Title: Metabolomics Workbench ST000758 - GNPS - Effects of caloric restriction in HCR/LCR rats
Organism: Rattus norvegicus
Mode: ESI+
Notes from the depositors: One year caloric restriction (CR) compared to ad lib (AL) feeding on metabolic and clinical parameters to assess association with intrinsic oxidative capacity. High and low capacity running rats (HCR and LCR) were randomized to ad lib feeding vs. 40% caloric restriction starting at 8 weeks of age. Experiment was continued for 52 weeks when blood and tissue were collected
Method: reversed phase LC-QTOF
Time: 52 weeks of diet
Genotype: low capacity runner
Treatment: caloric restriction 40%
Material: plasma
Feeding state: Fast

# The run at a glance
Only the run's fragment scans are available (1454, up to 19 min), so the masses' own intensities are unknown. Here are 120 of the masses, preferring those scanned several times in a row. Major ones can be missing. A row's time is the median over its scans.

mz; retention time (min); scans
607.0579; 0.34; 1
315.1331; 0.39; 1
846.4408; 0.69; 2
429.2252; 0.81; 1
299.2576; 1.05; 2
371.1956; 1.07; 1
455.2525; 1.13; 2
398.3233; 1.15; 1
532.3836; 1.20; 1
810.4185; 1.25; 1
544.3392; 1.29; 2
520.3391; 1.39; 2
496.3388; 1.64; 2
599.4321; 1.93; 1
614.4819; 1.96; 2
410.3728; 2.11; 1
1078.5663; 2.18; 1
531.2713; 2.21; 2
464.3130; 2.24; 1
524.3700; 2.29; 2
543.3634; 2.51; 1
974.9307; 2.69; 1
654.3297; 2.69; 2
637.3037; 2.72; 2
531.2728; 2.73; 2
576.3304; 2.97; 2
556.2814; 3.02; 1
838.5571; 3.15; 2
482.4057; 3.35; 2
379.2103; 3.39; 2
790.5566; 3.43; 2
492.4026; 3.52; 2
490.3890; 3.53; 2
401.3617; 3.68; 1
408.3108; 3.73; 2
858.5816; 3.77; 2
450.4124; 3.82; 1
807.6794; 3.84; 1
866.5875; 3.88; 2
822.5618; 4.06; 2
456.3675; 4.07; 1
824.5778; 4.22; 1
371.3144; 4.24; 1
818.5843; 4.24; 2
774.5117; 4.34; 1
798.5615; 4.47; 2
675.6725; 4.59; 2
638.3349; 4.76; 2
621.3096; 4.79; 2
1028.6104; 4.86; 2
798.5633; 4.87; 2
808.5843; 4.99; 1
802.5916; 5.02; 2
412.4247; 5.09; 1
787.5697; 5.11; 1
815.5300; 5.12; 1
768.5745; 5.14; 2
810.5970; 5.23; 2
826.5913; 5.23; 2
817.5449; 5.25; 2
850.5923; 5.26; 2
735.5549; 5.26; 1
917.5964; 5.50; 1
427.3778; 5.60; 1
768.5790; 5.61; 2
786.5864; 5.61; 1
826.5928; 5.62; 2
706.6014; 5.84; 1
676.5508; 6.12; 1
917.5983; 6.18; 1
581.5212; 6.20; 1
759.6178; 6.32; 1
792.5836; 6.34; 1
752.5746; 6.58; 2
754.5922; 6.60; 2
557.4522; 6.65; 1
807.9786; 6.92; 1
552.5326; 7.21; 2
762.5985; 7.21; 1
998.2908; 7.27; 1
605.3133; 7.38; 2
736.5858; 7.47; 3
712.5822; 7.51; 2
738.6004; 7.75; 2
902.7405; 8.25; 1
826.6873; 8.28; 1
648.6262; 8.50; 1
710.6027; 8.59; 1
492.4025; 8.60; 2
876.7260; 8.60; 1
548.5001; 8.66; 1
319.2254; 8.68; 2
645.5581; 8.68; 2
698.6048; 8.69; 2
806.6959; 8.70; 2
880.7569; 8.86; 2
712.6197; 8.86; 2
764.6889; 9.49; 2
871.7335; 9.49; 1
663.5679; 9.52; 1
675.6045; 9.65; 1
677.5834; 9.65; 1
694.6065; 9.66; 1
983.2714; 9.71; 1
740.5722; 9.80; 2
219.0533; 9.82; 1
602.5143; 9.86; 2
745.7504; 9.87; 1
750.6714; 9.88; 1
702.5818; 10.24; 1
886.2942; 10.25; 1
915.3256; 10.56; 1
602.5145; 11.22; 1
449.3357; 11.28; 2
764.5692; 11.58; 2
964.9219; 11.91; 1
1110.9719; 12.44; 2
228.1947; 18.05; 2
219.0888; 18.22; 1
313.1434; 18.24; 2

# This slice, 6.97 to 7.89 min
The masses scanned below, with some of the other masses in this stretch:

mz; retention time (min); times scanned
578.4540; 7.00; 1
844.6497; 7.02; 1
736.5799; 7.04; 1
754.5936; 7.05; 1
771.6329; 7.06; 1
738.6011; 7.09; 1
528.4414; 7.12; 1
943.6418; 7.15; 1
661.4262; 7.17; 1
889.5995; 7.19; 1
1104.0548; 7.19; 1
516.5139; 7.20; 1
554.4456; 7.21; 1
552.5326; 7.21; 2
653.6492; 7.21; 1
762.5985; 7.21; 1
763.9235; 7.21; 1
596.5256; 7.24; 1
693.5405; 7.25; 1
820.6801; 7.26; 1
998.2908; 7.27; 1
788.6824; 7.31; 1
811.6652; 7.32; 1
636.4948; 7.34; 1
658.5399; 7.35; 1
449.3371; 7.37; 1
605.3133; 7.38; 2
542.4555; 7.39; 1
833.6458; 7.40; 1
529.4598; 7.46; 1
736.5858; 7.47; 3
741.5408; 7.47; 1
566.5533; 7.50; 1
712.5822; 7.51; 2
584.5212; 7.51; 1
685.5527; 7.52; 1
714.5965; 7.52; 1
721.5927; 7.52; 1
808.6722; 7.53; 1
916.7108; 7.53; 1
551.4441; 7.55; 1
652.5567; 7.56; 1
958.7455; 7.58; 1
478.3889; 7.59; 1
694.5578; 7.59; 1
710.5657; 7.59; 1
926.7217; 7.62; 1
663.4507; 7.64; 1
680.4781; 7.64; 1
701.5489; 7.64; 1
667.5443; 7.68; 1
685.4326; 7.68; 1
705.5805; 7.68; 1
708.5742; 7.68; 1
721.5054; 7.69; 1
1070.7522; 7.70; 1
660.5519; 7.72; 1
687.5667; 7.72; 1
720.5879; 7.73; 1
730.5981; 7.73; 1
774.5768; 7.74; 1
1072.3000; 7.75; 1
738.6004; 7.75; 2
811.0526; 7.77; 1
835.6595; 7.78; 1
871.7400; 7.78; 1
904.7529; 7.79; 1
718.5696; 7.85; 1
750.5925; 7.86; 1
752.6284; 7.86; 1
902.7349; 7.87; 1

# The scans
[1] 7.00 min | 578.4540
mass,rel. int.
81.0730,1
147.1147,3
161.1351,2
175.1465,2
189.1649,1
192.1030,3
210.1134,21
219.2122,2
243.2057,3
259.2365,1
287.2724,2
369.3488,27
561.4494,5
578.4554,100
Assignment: Ion C38H60NO3+, likely [M+H]+ of C38H59NO3; structure open. Confidence 0.76. Likely class: Steroids and steroid derivatives.
Peak formulas, by exact mass:
578.4554 = C38H60NO3+ precursor
369.3488 = C27H45+
287.2724 = C21H35+
219.2122 = C16H27+
210.1134 = C11H16NO3+
192.1030 = C11H14NO2+
189.1649 = C14H21+
175.1465 = C13H19+

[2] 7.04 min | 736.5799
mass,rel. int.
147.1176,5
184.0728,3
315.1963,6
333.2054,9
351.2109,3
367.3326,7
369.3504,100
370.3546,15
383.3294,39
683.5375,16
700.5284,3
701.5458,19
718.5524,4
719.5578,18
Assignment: Ion formula probably C47H78NO5+. Confidence 0.81.
Peak formulas, by exact mass:
719.5578 = C47H75O5+ loss of NH3
701.5458 = C47H73O4+ loss of H2O + NH3
683.5375 = C47H71O3+ loss of 2 H2O + NH3
383.3294 = C27H43O+
369.3504 = C27H45+
367.3326 = C27H43+
333.2054 = C20H29O4+
315.1963 = C20H27O3+
147.1176 = C11H15+

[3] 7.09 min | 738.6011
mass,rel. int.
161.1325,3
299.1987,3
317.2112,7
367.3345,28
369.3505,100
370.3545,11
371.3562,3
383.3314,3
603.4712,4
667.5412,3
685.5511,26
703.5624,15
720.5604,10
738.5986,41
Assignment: [M+NH4]+ of C47H76O5; a weak lead is CCCCCC(O)C=CC1C(O)CC(=O)C1CC=CCCCC(=O)OC1CCC2(C)C(=CCC3C2CCC2(C)C(C(C)CCCC(C)C)CCC32)C1 or something close to it. Confidence 0.51. Likely class: Steroids and steroid derivatives.
Ranked candidates for C47H76O5 [M+NH4]+:
30% CCCCCC(O)C=CC1C(O)CC(=O)C1CC=CCCCC(=O)OC1CCC2(C)C(=CCC3C2CCC2(C)C(C(C)CCCC(C)C)CCC32)C1
70% not listed
Peak formulas, by exact mass:
738.5986 = C47H80NO5+ precursor
703.5624 = C47H75O4+ loss of H2O + NH3
685.5511 = C47H73O3+ loss of 2 H2O + NH3
369.3505 = C27H45+
367.3345 = C27H43+
317.2112 = C20H29O3+

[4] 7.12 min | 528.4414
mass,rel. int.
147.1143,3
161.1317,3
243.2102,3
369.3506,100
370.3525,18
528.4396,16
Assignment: Ion formula probably C34H58NO3+. Confidence 0.54.
Peak formulas, by exact mass:
528.4396 = C34H58NO3+ precursor
369.3506 = C27H45+

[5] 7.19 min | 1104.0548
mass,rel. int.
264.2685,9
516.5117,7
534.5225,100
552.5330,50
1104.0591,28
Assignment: Ion formula probably C70H139N2O6+. Much of the strong signal is not assigned to this ion.

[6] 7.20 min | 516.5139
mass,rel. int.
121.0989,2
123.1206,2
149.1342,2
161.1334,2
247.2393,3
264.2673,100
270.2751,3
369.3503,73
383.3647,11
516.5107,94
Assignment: Ion formula probably C35H66NO+. Confidence 0.62.
Peak formulas, by exact mass:
516.5107 = C35H66NO+ precursor
264.2673 = C18H34N+

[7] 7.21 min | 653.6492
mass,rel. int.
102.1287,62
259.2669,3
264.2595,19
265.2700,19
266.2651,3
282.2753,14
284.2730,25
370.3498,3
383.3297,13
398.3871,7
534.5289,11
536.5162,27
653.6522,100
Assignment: Fragments with one fitting formula: 102.1287 C6H16N+. Candidate ion formulas, none certain: C41H85N2O3+, score 0.11. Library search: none.

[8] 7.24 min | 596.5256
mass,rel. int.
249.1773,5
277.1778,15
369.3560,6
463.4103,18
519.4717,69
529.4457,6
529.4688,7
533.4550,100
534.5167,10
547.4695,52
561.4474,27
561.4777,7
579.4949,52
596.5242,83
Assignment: Ion C36H70NO5+, likely [M+NH4]+ of C36H66O5; structure open. Confidence 0.71.
Peak formulas, by exact mass:
596.5242 = C36H70NO5+ precursor
579.4949 = C36H67O5+ loss of NH3
547.4695 = C35H63O4+
533.4550 = C34H61O4+
463.4103 = C30H55O3+
277.1778 = C17H25O3+

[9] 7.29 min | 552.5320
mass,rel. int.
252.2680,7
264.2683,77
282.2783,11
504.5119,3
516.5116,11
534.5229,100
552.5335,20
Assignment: Lipid: Cer 18:1;O2/17:0 (C35H69NO3, [M+H]+).
Peak formulas, by exact mass:
552.5335 = C35H70NO3+ precursor
534.5229 = C35H68NO2+ loss of H2O
516.5116 = C35H66NO+ loss of 2 H2O
282.2783 = C18H36NO+
264.2683 = C18H34N+
252.2680 = C17H34N+

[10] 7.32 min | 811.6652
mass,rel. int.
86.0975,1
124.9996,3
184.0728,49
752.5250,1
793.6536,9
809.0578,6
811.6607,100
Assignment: Lipid: SM 42:3;O2 (C47H91N2O6P, [M+H]+).
Peak formulas, by exact mass:
811.6607 = C47H92N2O6P+ precursor
793.6536 = C47H90N2O5P+ loss of H2O
184.0728 = C5H15NO4P+
124.9996 = C2H6O4P+

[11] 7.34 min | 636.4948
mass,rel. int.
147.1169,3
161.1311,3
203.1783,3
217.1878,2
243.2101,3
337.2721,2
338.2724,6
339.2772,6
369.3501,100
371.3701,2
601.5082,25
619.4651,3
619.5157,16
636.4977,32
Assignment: [M+NH4]+ of C41H62O4; a weak lead is CCC1CC(C)OC(c2ccc(C(=O)OC3CCC4(C)C(=CCC5C4CCC4(C)C(C(C)CCCC(C)C)CCC54)C3)cc2)O1 or something close to it. Confidence 0.50. Likely class: Steroids and steroid derivatives.
Ranked candidates for C41H62O4 [M+NH4]+:
11% CCC1CC(C)OC(c2ccc(C(=O)OC3CCC4(C)C(=CCC5C4CCC4(C)C(C(C)CCCC(C)C)CCC54)C3)cc2)O1
89% not listed
Peak formulas, by exact mass:
636.4977 = C41H66NO4+ precursor
369.3501 = C27H45+

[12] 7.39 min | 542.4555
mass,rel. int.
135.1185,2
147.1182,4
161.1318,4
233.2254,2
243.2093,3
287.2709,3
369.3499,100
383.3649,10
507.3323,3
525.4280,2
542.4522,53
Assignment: Ion formula probably C35H60NO3+. Confidence 0.73. Likely class: Steroids and steroid derivatives.
Peak formulas, by exact mass:
542.4522 = C35H60NO3+ precursor
383.3649 = C28H47+
369.3499 = C27H45+
161.1318 = C12H17+

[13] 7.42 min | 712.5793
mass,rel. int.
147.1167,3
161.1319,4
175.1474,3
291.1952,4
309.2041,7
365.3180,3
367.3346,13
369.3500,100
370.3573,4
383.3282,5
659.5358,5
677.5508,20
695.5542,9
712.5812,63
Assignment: Ion C45H78NO5+, likely [M+NH4]+ of C45H74O5; structure open. Confidence 0.81. Likely class: Steroids and steroid derivatives.
Ranked candidates for C45H74O5 [M+NH4]+:
26% CCCCCC(O)C=CC1C(O)CC(O)C1CC=CCC(=O)OC1CCC2(C)C(=CCC3C2CCC2(C)C(C(C)CCCC(C)C)CCC32)C1
74% not listed
Peak formulas, by exact mass:
712.5812 = C45H78NO5+ precursor
677.5508 = C45H73O4+ loss of H2O + NH3
659.5358 = C45H71O3+ loss of 2 H2O + NH3
383.3282 = C27H43O+
369.3500 = C27H45+
367.3346 = C27H43+
309.2041 = C18H29O4+
291.1952 = C18H27O3+
161.1319 = C12H17+

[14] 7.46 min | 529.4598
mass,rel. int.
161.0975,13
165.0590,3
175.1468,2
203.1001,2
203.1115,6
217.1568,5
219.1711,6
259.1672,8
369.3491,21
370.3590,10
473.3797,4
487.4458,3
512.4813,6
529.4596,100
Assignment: Ion formula probably C35H61O3+. Confidence 0.51.
Ranked candidates for C35H60O3 [M+H]+:
13% CCCCCCCOC(=O)OC1CCC2(C)C(=CCC3C2CCC2(C)C(C(C)CCCC(C)C)CCC32)C1
5% CCCCCCCCCCCCCCCCCCOC(=O)C=Cc1cc(C(C)(C)C)c(O)c(C(C)(C)C)c1
3% CC(C)CCCC(C)C1CCC2C3CC=C4CC(OC(C)(C)CC(C)(C)C(=O)O)CCC4(C)C3CCC12C
79% not listed
Peak formulas, by exact mass:
529.4596 = C35H61O3+ precursor
369.3491 = C27H45+
259.1672 = C17H23O2+
217.1568 = C15H21O+
175.1468 = C13H19+

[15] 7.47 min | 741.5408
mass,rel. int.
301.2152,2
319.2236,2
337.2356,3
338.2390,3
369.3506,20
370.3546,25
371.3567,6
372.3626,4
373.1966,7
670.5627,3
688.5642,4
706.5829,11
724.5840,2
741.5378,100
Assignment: Ion C47H74NaO5+, likely [M+Na]+ of C47H74O5; structure open. Confidence 0.88. Likely class: Steroids and steroid derivatives. Another ion of the same compound would help confirm this.
Peak formulas, by exact mass:
741.5378 = C47H74NaO5+ precursor
319.2236 = C18H32NaO3+

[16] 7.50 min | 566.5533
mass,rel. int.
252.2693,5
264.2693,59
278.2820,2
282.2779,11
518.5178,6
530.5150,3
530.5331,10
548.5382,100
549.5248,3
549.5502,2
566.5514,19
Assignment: Ion C36H72NO3+, likely [M+H]+ of C36H71NO3; structure open. Confidence 0.95. Likely class: Sphingolipids.
Peak formulas, by exact mass:
566.5514 = C36H72NO3+ precursor
548.5382 = C36H70NO2+ loss of H2O
530.5331 = C36H68NO+ loss of 2 H2O
282.2779 = C18H36NO+
264.2693 = C18H34N+
252.2693 = C17H34N+

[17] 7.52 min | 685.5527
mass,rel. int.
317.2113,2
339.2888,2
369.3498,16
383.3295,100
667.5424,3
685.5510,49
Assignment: Ion formula probably C47H73O3+. Another ion of the same compound would help confirm this. Confidence 0.54.
Peak formulas, by exact mass:
685.5510 = C47H73O3+ precursor
383.3295 = C27H43O+
369.3498 = C27H45+

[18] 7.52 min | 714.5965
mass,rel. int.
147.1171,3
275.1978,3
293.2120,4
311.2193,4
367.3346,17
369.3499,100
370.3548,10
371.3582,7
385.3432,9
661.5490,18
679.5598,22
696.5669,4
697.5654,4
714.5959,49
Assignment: Neutral losses: H2O + NH3 to 679.5598. Candidate ion formulas, none certain: C40H80N3O7+, score 0.17. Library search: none.

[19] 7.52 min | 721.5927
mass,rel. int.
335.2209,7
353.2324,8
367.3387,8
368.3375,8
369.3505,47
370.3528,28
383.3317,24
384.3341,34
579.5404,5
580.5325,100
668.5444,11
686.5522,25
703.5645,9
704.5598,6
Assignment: Ion formula probably C47H78NO4+. What was isolated is the M+1 isotope of that ion. Confidence 0.76.

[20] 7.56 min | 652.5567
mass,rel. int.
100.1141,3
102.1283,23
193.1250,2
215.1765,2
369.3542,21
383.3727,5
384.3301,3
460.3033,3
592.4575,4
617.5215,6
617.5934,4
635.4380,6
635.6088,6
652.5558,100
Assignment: Neutral losses: H2O + NH3 to 617.5215. Fragments with one fitting formula: 102.1283 C6H16N+. Formula: undetermined. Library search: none.

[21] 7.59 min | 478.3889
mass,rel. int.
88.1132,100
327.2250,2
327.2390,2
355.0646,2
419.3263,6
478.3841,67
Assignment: Fragments with one fitting formula: 88.1132 C5H14N+. Candidate ion formulas, none certain: C29H52NO4+, score 0.17. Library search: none.

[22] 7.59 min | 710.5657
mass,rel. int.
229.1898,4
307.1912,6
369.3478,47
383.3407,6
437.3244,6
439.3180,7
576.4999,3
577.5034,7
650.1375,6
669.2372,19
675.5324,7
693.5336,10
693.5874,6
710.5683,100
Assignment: Ion formula probably C45H76NO5+.

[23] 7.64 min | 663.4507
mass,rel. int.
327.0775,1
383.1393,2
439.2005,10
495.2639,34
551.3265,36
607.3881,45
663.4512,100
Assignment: Neutral formula C42H63O4P ([M+H]+); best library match Tris(2,4-di-tert-butylphenyl)phosphate, SMILES CC(C)(C)c1ccc(OP(=O)(Oc2ccc(C(C)(C)C)cc2C(C)(C)C)Oc2ccc(C(C)(C)C)cc2C(C)(C)C)c(C(C)(C)C)c1. Belongs to Organic acids and derivatives / Organic phosphoric acids and derivatives.
Peak formulas, by exact mass:
663.4512 = C42H64O4P+ precursor
607.3881 = C38H56O4P+ loss of C4H8
551.3265 = C34H48O4P+
495.2639 = C30H40O4P+
439.2005 = C26H32O4P+
383.1393 = C22H24O4P+

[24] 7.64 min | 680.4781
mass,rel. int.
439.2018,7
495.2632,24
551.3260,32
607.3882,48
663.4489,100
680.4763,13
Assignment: Appears at about the same time as scan 23, and together they fit one molecule, C42H63O4P, as [M+H]+ there and [M+NH4]+ here. Likely Tris(2,4-di-tert-butylphenyl)phosphate, CC(C)(C)c1ccc(OP(=O)(Oc2ccc(C(C)(C)C)cc2C(C)(C)C)Oc2ccc(C(C)(C)C)cc2C(C)(C)C)c(C(C)(C)C)c1 or a close isomer (C42H63O4P, [M+NH4]+). Confidence 0.78. Likely class: Organic phosphoric acids and derivatives.
Ranked candidates for C42H63O4P [M+NH4]+:
36% Tris(2,4-di-tert-butylphenyl)phosphate, CC(C)(C)c1ccc(OP(=O)(Oc2ccc(C(C)(C)C)cc2C(C)(C)C)Oc2ccc(C(C)(C)C)cc2C(C)(C)C)c(C(C)(C)C)c1
4% tris(3,5-ditert-butylphenyl) phosphate, CC(C)(C)c1cc(OP(=O)(Oc2cc(C(C)(C)C)cc(C(C)(C)C)c2)Oc2cc(C(C)(C)C)cc(C(C)(C)C)c2)cc(C(C)(C)C)c1
60% not listed
Peak formulas, by exact mass:
680.4763 = C42H67NO4P+ precursor
663.4489 = C42H64O4P+ loss of NH3
607.3882 = C38H56O4P+ loss of C4H11N
551.3260 = C34H48O4P+
495.2632 = C30H40O4P+
439.2018 = C26H32O4P+

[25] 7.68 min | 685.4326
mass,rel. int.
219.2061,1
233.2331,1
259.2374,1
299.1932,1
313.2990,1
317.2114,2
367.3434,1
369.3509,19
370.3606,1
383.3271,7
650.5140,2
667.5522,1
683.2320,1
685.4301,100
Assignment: Elutes with scan 23, and the two masses fit one molecule, C42H63O4P, as [M+H]+ there and [M+Na]+ here. Tentatively Tris(2,4-di-tert-butylphenyl)phosphate, CC(C)(C)c1ccc(OP(=O)(Oc2ccc(C(C)(C)C)cc2C(C)(C)C)Oc2ccc(C(C)(C)C)cc2C(C)(C)C)c(C(C)(C)C)c1 (C42H63O4P, [M+Na]+). Another ion of the same compound would help confirm this. Confidence 0.53.
Peak formulas, by exact mass:
685.4301 = C42H63NaO4P+ precursor
383.3271 = C25H44NaO+

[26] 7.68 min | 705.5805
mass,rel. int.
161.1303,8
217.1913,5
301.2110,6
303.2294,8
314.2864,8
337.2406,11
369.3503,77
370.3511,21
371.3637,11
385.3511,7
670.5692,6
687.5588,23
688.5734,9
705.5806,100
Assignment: Ion formula C47H77O4+; adduct and structure open. Confidence 0.92. Likely class: Steroids and steroid derivatives. A better scan would help confirm this.
Peak formulas, by exact mass:
705.5806 = C47H77O4+ precursor
371.3637 = C27H47+
369.3503 = C27H45+
303.2294 = C20H31O2+

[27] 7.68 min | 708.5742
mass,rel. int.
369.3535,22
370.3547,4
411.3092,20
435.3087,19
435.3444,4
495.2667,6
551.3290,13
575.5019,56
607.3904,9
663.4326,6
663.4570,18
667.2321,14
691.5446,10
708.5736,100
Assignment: Ion C42H78NO7+, likely [M+NH4]+ of C42H74O7; structure open. Confidence 0.91. Likely class: Glycerolipids.
Peak formulas, by exact mass:
708.5736 = C42H78NO7+ precursor
691.5446 = C42H75O7+ loss of NH3
575.5019 = C37H67O4+
435.3444 = C27H47O4+
435.3087 = C26H43O5+
411.3092 = C24H43O5+
369.3535 = C27H45+

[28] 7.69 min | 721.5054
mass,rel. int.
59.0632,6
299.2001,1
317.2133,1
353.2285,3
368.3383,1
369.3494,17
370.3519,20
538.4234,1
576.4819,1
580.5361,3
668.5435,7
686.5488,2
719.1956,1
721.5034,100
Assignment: Ion formula probably C44H70N2O4P+. Another ion of the same compound would help confirm this.

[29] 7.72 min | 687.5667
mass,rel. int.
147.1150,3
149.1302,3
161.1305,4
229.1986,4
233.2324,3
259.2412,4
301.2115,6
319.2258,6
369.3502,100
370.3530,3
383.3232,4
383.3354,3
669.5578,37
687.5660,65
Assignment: Ion C47H75O3+, likely [M+H]+ of C47H74O3; structure open. Confidence 0.85. Likely class: Steroids and steroid derivatives. A better scan would help confirm this.
Peak formulas, by exact mass:
687.5660 = C47H75O3+ precursor
669.5578 = C47H73O2+ loss of H2O
369.3502 = C27H45+
319.2258 = C20H31O3+
259.2412 = C19H31+

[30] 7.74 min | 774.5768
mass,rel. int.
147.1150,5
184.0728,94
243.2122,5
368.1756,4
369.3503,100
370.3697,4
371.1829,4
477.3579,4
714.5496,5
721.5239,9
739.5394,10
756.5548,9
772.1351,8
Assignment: Ion formula probably C46H81NO6P+. Confidence 0.68.
Peak formulas, by exact mass:
739.5394 = C46H76O5P+ loss of H2O + NH3
369.3503 = C27H45+
243.2122 = C18H27+
184.0728 = C5H15NO4P+

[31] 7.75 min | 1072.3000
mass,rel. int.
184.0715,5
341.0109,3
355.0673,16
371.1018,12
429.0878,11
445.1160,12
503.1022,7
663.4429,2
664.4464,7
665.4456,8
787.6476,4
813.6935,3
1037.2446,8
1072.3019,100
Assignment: Likely siloxane background ion. A better scan would help confirm this. Confidence 0.93.

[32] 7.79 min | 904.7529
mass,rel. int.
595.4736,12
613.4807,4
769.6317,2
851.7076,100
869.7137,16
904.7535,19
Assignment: Ion formula probably C55H102NO8+.
Peak formulas, by exact mass:
904.7535 = C55H102NO8+ precursor
851.7076 = C55H95O6+ loss of 2 H2O + NH3

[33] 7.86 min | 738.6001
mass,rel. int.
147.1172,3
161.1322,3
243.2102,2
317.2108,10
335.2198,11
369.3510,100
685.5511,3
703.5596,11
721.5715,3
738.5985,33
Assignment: [M+NH4]+ of C47H76O5; a weak lead is CCCCCC(O)C=CC1C(O)CC(=O)C1CC=CCCCC(=O)OC1CCC2(C)C(=CCC3C2CCC2(C)C(C(C)CCCC(C)C)CCC32)C1 or something close to it. Confidence 0.51. Likely class: Steroids and steroid derivatives.
Ranked candidates for C47H76O5 [M+NH4]+:
30% CCCCCC(O)C=CC1C(O)CC(=O)C1CC=CCCCC(=O)OC1CCC2(C)C(=CCC3C2CCC2(C)C(C(C)CCCC(C)C)CCC32)C1
70% not listed
Peak formulas, by exact mass:
738.5985 = C47H80NO5+ precursor
703.5596 = C47H75O4+ loss of H2O + NH3
369.3510 = C27H45+
335.2198 = C20H31O4+
317.2108 = C20H29O3+

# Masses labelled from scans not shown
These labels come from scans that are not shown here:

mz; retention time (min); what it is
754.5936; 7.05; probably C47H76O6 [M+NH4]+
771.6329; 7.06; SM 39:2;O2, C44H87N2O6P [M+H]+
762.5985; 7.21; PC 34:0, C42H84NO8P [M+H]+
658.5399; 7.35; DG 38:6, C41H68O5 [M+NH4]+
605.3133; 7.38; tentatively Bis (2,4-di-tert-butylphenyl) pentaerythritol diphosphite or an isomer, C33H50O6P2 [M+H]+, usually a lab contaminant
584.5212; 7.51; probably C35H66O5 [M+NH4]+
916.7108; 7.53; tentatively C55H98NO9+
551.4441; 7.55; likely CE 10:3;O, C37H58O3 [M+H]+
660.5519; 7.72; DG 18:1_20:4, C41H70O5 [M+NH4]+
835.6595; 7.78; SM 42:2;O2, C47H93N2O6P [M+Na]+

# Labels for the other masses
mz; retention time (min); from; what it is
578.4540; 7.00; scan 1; probably C38H59NO3 [M+H]+
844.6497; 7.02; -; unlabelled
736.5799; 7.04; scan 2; tentatively C47H78NO5+
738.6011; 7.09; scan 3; tentatively CCCCCC(O)C=CC1C(O)CC(=O)C1CC=CCCCC(=O)OC1CCC2(C)C(=CCC3C2CCC2(C)C(C(C)CCCC(C)C)CCC32)C1 or an isomer, C47H76O5 [M+NH4]+
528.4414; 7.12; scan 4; tentatively C34H58NO3+
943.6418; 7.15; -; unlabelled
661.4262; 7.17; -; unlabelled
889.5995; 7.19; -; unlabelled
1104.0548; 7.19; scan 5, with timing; probably [2M+H]+ of the molecule that gives 552.5326 (Cer 18:1;O2/17:0)
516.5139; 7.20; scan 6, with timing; probably [M+H-2H2O]+ of the molecule that gives 552.5326 (Cer 18:1;O2/17:0)
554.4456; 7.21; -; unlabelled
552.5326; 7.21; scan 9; Cer 18:1;O2/17:0, C35H69NO3 [M+H]+
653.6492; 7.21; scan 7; unlabelled
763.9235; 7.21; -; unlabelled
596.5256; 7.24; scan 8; probably C36H66O5 [M+NH4]+
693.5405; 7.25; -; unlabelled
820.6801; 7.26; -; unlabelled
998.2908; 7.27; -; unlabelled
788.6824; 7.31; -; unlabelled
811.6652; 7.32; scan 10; SM 42:3;O2, C47H91N2O6P [M+H]+
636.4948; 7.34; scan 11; tentatively CCC1CC(C)OC(c2ccc(C(=O)OC3CCC4(C)C(=CCC5C4CCC4(C)C(C(C)CCCC(C)C)CCC54)C3)cc2)O1 or an isomer, C41H62O4 [M+NH4]+
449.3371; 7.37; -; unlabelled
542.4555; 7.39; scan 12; tentatively C35H60NO3+
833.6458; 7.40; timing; probably [M+Na]+ of the molecule that gives 811.6652 (SM 42:3;O2)
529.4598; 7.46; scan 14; tentatively C35H61O3+
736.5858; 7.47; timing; probably [M+NH4]+ of the molecule that gives 741.5408 (C47H74O5)
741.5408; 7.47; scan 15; probably C47H74O5 [M+Na]+
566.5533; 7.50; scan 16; probably C36H71NO3 [M+H]+
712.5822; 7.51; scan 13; probably C45H74O5 [M+NH4]+
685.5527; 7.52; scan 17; tentatively C47H73O3+
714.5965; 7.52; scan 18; unlabelled
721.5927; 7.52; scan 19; perhaps an isotope peak of C47H78NO4+
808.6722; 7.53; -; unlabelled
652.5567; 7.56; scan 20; unlabelled
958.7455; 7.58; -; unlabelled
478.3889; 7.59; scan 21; unlabelled
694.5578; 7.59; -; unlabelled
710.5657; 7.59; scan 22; tentatively C45H76NO5+
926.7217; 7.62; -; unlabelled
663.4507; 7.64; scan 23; putatively Tris(2,4-di-tert-butylphenyl)phosphate, C42H63O4P [M+H]+, usually a lab contaminant
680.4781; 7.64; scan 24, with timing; probably [M+NH4]+ of the molecule that gives 663.4507 (putatively Tris(2,4-di-tert-butylphenyl)phosphate), usually a lab contaminant
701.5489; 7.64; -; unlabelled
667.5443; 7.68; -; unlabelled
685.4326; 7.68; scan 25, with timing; probably [M+Na]+ of the molecule that gives 663.4507 (putatively Tris(2,4-di-tert-butylphenyl)phosphate), usually a lab contaminant
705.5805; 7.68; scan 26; probably C47H77O4+
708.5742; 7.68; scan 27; probably C42H74O7 [M+NH4]+
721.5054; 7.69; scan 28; tentatively C44H70N2O4P+
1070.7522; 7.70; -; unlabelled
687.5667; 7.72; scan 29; probably C47H74O3 [M+H]+
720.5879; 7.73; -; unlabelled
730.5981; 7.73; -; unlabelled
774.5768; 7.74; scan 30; tentatively C46H81NO6P+
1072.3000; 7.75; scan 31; probably a siloxane background ion
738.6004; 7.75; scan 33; tentatively CCCCCC(O)C=CC1C(O)CC(=O)C1CC=CCCCC(=O)OC1CCC2(C)C(=CCC3C2CCC2(C)C(C(C)CCCC(C)C)CCC32)C1 or an isomer, C47H76O5 [M+NH4]+
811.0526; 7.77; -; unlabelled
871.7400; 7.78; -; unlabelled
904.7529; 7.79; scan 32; tentatively C55H102NO8+
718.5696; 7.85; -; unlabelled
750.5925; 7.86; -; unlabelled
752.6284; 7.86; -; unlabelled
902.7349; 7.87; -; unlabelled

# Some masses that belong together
- At 7.21 min, 3 masses probably come from one molecule, Cer 18:1;O2/17:0 (C35H69NO3): 552.5326 [M+H]+, 516.5139 [M+H-2H2O]+ and 1104.0548 [2M+H]+.
- At 7.32 min, 2 masses probably come from one molecule, SM 42:3;O2 (C47H91N2O6P): 811.6652 [M+H]+ and 833.6458 [M+Na]+.
- At 7.47 min, 2 masses probably come from one molecule, C47H74O5: 741.5408 [M+Na]+ and 736.5858 [M+NH4]+.
- At 7.64 min, 3 masses probably come from one molecule, putatively Tris(2,4-di-tert-butylphenyl)phosphate (C42H63O4P), usually a lab contaminant: 663.4507 [M+H]+, 685.4326 [M+Na]+ and 680.4781 [M+NH4]+.